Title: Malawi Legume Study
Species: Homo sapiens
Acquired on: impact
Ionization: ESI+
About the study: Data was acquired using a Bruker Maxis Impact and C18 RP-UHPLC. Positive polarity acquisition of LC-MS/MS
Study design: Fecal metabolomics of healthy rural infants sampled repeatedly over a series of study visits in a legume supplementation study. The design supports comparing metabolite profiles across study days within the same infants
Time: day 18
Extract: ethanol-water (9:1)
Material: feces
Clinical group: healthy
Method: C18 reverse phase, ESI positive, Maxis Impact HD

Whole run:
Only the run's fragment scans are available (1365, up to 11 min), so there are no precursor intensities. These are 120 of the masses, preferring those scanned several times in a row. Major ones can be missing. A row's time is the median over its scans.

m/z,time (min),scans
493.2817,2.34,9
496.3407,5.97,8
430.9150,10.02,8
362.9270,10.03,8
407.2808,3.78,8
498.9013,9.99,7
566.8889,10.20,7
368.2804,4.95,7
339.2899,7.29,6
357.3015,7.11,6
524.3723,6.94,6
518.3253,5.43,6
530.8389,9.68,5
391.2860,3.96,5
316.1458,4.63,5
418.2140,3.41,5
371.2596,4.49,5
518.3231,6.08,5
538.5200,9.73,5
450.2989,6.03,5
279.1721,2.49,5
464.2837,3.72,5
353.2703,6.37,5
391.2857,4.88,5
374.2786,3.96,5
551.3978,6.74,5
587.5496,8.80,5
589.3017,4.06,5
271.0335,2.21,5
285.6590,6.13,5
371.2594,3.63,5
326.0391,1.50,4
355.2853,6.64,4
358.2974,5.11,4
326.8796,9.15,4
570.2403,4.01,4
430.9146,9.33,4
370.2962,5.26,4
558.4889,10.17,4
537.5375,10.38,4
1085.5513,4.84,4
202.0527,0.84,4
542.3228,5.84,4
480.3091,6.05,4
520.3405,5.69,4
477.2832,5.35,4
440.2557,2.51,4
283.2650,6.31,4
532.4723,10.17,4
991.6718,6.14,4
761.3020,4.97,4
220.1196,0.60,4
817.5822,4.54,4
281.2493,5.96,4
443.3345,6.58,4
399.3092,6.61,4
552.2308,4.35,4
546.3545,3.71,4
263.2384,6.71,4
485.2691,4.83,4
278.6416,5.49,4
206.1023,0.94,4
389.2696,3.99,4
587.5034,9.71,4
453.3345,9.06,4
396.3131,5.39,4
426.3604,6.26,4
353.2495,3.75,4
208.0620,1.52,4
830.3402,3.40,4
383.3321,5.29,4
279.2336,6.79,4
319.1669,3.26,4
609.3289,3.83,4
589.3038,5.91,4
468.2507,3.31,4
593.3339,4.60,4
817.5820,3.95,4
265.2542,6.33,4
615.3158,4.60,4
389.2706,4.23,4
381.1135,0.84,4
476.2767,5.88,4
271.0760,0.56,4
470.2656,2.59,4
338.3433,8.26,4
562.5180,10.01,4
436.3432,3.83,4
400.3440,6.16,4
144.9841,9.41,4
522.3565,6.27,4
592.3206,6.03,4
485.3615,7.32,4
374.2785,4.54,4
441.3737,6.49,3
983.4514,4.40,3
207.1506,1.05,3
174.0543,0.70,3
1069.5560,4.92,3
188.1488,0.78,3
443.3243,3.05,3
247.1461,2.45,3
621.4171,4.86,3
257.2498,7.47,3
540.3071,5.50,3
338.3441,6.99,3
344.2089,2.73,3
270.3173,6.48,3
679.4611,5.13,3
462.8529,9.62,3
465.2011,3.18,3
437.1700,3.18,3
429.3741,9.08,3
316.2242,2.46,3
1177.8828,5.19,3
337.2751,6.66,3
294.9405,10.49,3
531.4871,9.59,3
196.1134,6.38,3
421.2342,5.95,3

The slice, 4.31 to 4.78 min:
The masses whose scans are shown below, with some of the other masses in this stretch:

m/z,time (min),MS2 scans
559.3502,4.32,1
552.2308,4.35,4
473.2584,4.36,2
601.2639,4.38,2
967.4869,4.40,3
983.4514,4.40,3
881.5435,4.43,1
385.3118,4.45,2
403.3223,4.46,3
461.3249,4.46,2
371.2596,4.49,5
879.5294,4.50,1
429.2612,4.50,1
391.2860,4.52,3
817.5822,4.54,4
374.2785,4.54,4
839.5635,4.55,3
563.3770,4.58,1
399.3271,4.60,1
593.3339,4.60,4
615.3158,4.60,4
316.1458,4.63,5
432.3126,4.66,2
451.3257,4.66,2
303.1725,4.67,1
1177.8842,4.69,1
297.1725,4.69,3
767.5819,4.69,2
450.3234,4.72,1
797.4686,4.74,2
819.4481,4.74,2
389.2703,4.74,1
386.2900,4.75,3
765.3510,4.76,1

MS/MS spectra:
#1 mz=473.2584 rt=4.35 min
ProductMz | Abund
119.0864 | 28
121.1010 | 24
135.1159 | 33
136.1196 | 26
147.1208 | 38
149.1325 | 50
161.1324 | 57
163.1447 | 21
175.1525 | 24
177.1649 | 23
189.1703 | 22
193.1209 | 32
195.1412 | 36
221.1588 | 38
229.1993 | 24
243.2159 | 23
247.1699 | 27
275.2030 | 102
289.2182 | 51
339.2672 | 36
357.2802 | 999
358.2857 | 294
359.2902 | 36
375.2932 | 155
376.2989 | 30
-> The ion is C24H41O7S+.

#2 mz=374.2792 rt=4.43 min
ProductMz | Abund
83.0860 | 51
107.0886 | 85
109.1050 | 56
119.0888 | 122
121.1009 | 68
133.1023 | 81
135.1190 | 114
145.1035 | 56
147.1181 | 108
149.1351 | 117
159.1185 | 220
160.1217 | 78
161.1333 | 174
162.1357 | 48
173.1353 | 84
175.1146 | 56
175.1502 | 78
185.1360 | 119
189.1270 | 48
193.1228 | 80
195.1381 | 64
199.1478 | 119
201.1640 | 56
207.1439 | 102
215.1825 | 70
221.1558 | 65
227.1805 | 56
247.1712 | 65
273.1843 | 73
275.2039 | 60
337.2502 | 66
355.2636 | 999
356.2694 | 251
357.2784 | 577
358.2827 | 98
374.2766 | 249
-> Formula candidates: C22H36N3O2+, score 0.46. Fragments with one fitting formula: 149.1351 C11H17+, 135.1190 C10H15+, 83.0860 C6H11+.

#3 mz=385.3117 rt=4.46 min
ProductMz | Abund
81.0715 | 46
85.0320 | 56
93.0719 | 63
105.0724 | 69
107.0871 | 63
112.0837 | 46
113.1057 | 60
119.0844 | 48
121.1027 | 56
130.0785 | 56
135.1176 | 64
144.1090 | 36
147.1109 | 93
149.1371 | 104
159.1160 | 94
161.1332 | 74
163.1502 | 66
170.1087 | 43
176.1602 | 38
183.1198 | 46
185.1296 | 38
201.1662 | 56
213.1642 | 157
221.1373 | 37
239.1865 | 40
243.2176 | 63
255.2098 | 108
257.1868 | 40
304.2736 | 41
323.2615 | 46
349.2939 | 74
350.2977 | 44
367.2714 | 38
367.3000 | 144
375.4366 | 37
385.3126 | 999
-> Ion formula probably C26H41O2+.
Annotated peaks: 81.0715: C6H9+; 93.0719: C7H9+; 105.0724: C8H9+; 107.0871: C8H11+; 121.1027: C9H13+; 135.1176: C10H15+; 161.1332: C12H17+; 163.1502: C12H19+; 183.1198: C14H15+; 201.1662: C15H21+; 213.1642: C16H21+; 255.2098: C19H27+; 349.2939: C26H37+ (2 H2O lost); 367.3000: C26H39O+ (H2O lost); 385.3126: C26H41O2+ (precursor)

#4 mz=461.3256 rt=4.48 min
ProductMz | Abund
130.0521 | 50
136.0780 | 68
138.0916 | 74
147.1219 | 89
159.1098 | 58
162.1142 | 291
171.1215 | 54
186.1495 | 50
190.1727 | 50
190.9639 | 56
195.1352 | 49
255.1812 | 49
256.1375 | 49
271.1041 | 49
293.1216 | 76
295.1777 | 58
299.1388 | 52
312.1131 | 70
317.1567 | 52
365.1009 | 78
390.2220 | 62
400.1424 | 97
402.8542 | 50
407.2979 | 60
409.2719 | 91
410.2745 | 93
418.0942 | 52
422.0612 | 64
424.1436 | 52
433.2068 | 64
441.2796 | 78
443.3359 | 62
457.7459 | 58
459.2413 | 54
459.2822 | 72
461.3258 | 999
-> Ion formula probably C28H45O5+. A better scan would help confirm this.

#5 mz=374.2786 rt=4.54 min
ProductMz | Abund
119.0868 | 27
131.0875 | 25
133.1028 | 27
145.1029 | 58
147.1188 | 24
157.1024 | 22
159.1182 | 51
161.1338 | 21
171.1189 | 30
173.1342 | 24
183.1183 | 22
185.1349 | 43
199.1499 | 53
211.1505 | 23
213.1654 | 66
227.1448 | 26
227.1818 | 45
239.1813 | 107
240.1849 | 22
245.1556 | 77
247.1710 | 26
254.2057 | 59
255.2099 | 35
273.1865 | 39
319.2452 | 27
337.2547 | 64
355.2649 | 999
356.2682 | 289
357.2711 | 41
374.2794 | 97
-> Formula candidates: C22H36N3O2+, score 0.77. The first would be C22H35N3O2 as [M+H]+. Under C22H36N3O2+: fragments: 245.1556 C16H21O2+, 239.1813 C18H23+, 227.1818 C17H23+, 213.1654 C16H21+, 199.1499 C15H19+, 185.1349 C14H17+, 159.1182 C12H15+, 145.1029 C11H13+.

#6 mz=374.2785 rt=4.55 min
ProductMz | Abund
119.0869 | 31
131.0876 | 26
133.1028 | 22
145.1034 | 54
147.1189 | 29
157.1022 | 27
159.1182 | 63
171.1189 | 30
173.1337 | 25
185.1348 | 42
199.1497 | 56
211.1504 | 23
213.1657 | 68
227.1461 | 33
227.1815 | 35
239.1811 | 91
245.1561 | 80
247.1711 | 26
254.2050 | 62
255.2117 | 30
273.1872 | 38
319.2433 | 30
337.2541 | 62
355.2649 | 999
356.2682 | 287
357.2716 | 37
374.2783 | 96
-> Formula candidates: C22H36N3O2+, score 0.79. The first would be C22H35N3O2 as [M+H]+. Under C22H36N3O2+: assigned ions: 245.1561 C16H21O2+, 239.1811 C18H23+, 213.1657 C16H21+, 199.1497 C15H19+, 185.1348 C14H17+, 159.1182 C12H15+, 145.1034 C11H13+.

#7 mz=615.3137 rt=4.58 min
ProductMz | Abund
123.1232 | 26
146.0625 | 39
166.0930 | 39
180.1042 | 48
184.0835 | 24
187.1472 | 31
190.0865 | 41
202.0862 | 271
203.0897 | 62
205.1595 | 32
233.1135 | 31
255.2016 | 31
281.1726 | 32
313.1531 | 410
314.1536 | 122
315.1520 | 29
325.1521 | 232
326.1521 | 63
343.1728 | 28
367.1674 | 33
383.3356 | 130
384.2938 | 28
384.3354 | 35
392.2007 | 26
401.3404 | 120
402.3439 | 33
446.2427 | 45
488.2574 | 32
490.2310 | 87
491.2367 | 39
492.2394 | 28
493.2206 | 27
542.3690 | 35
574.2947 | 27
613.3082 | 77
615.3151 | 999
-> Likely formula C33H44N4O6 ([M+Na]+, ion C33H44N4NaO6+).
Candidates for C33H44N4O6 [M+Na]+, with the chance of each: Urobilinogen, CCC1=C(C)C(Cc2[nH]c(Cc3[nH]c(CC4NC(=O)C(C)=C4CC)c(C)c3CCC(=O)O)c(CCC(=O)O)c2C)NC1=O: 0.52; CCC1=C(C)C(Cc2[nH]c(Cc3[nH]c(CC4NC(=O)C(CC)=C4C)c(C)c3CCC(=O)O)c(CCC(=O)O)c2C)NC1=O: 0.11; other: 0.37
Annotated peaks: 146.0625: C9H8NO+; 180.1042: C10H14NO2+; 184.0835: C5H14NO6+

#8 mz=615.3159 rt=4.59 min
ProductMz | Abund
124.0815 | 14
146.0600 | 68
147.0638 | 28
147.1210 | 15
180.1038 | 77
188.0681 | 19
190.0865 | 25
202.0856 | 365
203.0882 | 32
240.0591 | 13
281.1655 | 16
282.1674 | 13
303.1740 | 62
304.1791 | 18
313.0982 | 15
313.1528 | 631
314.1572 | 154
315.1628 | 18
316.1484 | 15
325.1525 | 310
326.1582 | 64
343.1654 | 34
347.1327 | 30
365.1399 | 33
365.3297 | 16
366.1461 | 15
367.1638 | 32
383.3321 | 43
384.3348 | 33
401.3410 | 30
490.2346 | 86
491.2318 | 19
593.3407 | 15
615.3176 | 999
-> [M+Na]+ of C33H44N4O6; best candidate, uncertain: Urobilinogen, CCC1=C(C)C(Cc2[nH]c(Cc3[nH]c(CC4NC(=O)C(C)=C4CC)c(C)c3CCC(=O)O)c(CCC(=O)O)c2C)NC1=O.
Candidates for C33H44N4O6 [M+Na]+, with the chance of each: Urobilinogen, CCC1=C(C)C(Cc2[nH]c(Cc3[nH]c(CC4NC(=O)C(C)=C4CC)c(C)c3CCC(=O)O)c(CCC(=O)O)c2C)NC1=O: 0.54; CCC1=C(C)C(Cc2[nH]c(Cc3[nH]c(CC4NC(=O)C(CC)=C4C)c(C)c3CCC(=O)O)c(CCC(=O)O)c2C)NC1=O: 0.16; other: 0.30
Annotated peaks: 180.1038: C10H14NO2+; 615.3176: C33H44N4NaO6+ (precursor)

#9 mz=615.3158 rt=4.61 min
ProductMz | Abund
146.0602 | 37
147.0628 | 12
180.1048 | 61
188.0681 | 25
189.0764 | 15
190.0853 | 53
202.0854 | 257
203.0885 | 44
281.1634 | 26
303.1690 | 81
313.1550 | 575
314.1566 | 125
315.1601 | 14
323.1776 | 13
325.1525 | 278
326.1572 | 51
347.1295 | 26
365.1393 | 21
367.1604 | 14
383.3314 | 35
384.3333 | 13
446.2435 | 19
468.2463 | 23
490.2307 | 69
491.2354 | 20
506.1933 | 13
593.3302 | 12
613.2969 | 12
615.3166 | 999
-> [M+Na]+ of C33H44N4O6; best candidate, uncertain: Urobilinogen, CCC1=C(C)C(Cc2[nH]c(Cc3[nH]c(CC4NC(=O)C(C)=C4CC)c(C)c3CCC(=O)O)c(CCC(=O)O)c2C)NC1=O. Likely class: Tetrapyrroles and derivatives.
Candidates for C33H44N4O6 [M+Na]+, with the chance of each: Urobilinogen, CCC1=C(C)C(Cc2[nH]c(Cc3[nH]c(CC4NC(=O)C(C)=C4CC)c(C)c3CCC(=O)O)c(CCC(=O)O)c2C)NC1=O: 0.54; CCC1=C(C)C(Cc2[nH]c(Cc3[nH]c(CC4NC(=O)C(CC)=C4C)c(C)c3CCC(=O)O)c(CCC(=O)O)c2C)NC1=O: 0.16; other: 0.30
Annotated peaks: 180.1048: C10H14NO2+; 615.3166: C33H44N4NaO6+ (precursor)

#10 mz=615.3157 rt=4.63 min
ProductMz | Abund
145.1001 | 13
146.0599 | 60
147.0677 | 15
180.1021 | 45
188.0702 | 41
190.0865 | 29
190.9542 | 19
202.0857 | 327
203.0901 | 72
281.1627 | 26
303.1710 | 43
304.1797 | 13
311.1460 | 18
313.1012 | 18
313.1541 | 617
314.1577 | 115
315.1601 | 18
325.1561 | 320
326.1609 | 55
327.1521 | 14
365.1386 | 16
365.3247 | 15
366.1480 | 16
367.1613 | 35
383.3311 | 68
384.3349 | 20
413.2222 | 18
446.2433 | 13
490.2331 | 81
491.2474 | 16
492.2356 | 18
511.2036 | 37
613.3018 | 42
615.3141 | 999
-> [M+Na]+ of C33H44N4O6; best candidate, uncertain: Urobilinogen, CCC1=C(C)C(Cc2[nH]c(Cc3[nH]c(CC4NC(=O)C(C)=C4CC)c(C)c3CCC(=O)O)c(CCC(=O)O)c2C)NC1=O.
Candidates for C33H44N4O6 [M+Na]+, with the chance of each: Urobilinogen, CCC1=C(C)C(Cc2[nH]c(Cc3[nH]c(CC4NC(=O)C(C)=C4CC)c(C)c3CCC(=O)O)c(CCC(=O)O)c2C)NC1=O: 0.54; CCC1=C(C)C(Cc2[nH]c(Cc3[nH]c(CC4NC(=O)C(CC)=C4C)c(C)c3CCC(=O)O)c(CCC(=O)O)c2C)NC1=O: 0.16; other: 0.30

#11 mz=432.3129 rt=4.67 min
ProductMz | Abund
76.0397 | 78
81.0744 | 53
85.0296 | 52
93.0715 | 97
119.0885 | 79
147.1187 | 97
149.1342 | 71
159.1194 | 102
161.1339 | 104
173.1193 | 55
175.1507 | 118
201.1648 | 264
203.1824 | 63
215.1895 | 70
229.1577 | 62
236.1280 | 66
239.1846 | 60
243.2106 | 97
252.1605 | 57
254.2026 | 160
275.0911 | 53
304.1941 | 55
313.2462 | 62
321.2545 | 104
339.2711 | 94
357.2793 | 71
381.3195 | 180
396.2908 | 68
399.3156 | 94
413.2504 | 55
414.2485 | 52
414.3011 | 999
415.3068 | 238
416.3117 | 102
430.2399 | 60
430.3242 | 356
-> Ion formula probably C26H42NO4+.
Annotated peaks: 76.0397: C2H6NO2+; 85.0296: C4H5O2+; 93.0715: C7H9+; 147.1187: C11H15+; 149.1342: C11H17+; 159.1194: C12H15+; 161.1339: C12H17+; 173.1193: C9H17O3+; 175.1507: C13H19+; 201.1648: C15H21+; 203.1824: C15H23+; 229.1577: C16H21O+; 236.1280: C13H18NO3+; 243.2106: C18H27+; 252.1605: C14H22NO3+; 304.1941: C18H26NO3+; 339.2711: C24H35O+ (C2H7NO3 lost); 357.2793: C24H37O2+ (C2H5NO2 lost); 396.2908: C26H38NO2+ (2 H2O lost); 414.3011: C26H40NO3+ (H2O lost)

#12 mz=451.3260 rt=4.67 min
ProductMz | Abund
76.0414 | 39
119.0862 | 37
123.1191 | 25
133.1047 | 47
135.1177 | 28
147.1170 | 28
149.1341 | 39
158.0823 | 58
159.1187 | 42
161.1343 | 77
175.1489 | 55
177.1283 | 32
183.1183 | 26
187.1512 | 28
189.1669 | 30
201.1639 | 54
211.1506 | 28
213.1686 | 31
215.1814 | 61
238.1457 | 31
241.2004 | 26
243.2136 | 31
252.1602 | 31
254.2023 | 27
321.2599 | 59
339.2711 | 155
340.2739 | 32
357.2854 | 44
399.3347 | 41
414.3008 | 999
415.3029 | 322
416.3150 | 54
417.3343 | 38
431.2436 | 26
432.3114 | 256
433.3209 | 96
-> Likely formula C26H43NO5 ([M+H]+, ion C26H44NO5+). What was isolated is the M+1 isotope of that ion.

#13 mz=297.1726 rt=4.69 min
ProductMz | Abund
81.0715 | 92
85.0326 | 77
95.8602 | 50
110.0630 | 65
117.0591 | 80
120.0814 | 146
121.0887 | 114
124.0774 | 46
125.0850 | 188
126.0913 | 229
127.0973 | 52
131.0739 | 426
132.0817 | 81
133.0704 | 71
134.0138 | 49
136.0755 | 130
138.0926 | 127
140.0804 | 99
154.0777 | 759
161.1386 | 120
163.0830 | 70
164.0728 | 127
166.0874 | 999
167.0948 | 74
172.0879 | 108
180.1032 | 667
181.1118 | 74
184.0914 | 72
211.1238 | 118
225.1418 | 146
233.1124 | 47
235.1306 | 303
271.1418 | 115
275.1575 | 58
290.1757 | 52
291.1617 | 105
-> Formula candidates: C17H21N4O+, score 0.18; C16H26ClN2O+, score 0.09. Fragments with one fitting formula: 81.0715 C6H9+.

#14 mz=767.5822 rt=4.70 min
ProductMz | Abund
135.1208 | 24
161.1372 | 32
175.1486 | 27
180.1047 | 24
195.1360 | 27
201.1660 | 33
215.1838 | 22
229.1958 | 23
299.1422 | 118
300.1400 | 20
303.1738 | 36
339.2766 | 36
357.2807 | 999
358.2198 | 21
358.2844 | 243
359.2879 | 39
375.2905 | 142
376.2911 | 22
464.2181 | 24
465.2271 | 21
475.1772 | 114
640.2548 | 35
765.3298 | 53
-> Ion formula probably C48H79O7+. A better scan would help confirm this.
Annotated peaks: 299.1422: C22H19O+; 357.2807: C24H37O2+; 375.2905: C24H39O3+

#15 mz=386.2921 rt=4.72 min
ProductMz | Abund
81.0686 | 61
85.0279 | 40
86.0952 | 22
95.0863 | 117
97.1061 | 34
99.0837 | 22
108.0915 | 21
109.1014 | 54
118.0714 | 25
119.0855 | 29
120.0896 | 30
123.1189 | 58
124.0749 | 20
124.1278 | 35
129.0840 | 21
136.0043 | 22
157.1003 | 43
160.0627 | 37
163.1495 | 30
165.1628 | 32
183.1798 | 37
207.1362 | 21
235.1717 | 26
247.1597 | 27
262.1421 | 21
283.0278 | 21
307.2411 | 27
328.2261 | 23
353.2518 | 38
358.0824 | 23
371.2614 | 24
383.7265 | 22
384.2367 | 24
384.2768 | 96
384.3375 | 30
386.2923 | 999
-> Ion formula probably C21H40NO5+.

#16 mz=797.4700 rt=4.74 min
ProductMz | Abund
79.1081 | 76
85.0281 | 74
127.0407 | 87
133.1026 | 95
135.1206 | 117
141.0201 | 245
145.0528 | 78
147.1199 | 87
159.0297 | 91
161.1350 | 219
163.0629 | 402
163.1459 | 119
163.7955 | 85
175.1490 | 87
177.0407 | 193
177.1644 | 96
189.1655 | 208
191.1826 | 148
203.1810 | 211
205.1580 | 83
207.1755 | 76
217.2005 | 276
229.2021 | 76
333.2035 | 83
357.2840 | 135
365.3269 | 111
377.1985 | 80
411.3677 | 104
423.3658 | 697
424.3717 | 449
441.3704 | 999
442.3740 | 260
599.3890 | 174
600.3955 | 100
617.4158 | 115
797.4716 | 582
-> The ion is C42H69O14+.
Annotated peaks: 85.0281: C4H5O2+; 127.0407: C6H7O3+; 133.1026: C10H13+; 141.0201: C6H5O4+; 159.0297: C6H7O5+; 161.1350: C12H17+; 163.0629: C6H11O5+; 175.1490: C13H19+; 177.0407: C6H9O6+; 177.1644: C13H21+; 189.1655: C14H21+; 191.1826: C14H23+; 203.1810: C15H23+; 205.1580: C14H21O+; 207.1755: C14H23O+; 357.2840: C24H37O2+; 365.3269: C27H41+; 377.1985: C21H29O6+; 411.3677: C29H47O+; 423.3658: C30H47O+; 599.3890: C32H55O10+; 797.4716: C42H69O14+ (precursor)

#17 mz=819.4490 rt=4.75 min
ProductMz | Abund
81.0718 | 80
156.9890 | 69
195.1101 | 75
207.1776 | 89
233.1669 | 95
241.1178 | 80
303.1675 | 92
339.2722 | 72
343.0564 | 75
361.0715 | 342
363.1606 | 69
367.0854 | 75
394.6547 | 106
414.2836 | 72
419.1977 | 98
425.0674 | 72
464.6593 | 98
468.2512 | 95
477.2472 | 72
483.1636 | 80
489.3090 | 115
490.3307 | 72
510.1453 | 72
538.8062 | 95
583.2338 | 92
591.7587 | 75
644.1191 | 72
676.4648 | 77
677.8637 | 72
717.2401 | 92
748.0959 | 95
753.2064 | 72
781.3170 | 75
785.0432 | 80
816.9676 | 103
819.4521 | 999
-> Ion formula probably C42H68NaO14+. A better scan would help confirm this.

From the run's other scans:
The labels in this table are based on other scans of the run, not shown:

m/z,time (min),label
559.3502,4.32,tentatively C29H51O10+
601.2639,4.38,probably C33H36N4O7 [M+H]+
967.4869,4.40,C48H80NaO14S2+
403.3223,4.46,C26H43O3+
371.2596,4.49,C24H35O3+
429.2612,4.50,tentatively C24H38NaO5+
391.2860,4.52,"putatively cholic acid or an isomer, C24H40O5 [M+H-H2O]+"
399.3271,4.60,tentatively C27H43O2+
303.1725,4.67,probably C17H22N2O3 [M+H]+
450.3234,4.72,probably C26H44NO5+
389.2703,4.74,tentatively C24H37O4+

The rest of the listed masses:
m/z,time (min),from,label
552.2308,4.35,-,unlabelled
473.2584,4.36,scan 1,probably C24H41O7S+
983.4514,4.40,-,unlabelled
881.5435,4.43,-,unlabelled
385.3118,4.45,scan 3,tentatively C26H41O2+
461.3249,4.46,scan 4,tentatively C28H45O5+
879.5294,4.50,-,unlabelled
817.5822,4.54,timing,probably [2M+H]+ of the molecule that gives 391.2860 (putatively cholic acid or an isomer)
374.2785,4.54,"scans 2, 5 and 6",unlabelled
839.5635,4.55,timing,probably [2M+Na]+ of the molecule that gives 391.2860 (putatively cholic acid or an isomer)
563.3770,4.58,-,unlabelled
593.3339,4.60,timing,probably [M+H]+ of the molecule that gives 615.3158 (tentatively Urobilinogen)
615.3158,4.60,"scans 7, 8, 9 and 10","tentatively Urobilinogen, C33H44N4O6 [M+Na]+"
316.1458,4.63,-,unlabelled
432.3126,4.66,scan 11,tentatively C26H42NO4+
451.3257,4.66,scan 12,perhaps an isotope peak of C26H44NO5+
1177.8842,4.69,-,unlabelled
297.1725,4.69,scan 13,unlabelled
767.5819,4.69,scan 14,tentatively C48H79O7+
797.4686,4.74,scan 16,C42H69O14+
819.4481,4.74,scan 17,tentatively C42H68NaO14+
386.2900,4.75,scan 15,tentatively C21H40NO5+
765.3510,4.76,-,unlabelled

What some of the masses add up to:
- At 4.52 min, 3 masses probably come from one molecule, putatively cholic acid or an isomer (C24H40O5): 391.2860 [M+H-H2O]+, 817.5822 [2M+H]+ and 839.5635 [2M+Na]+.
- At 4.60 min, 2 masses probably come from one molecule, tentatively Urobilinogen (C33H44N4O6): 615.3158 [M+Na]+ and 593.3339 [M+H]+.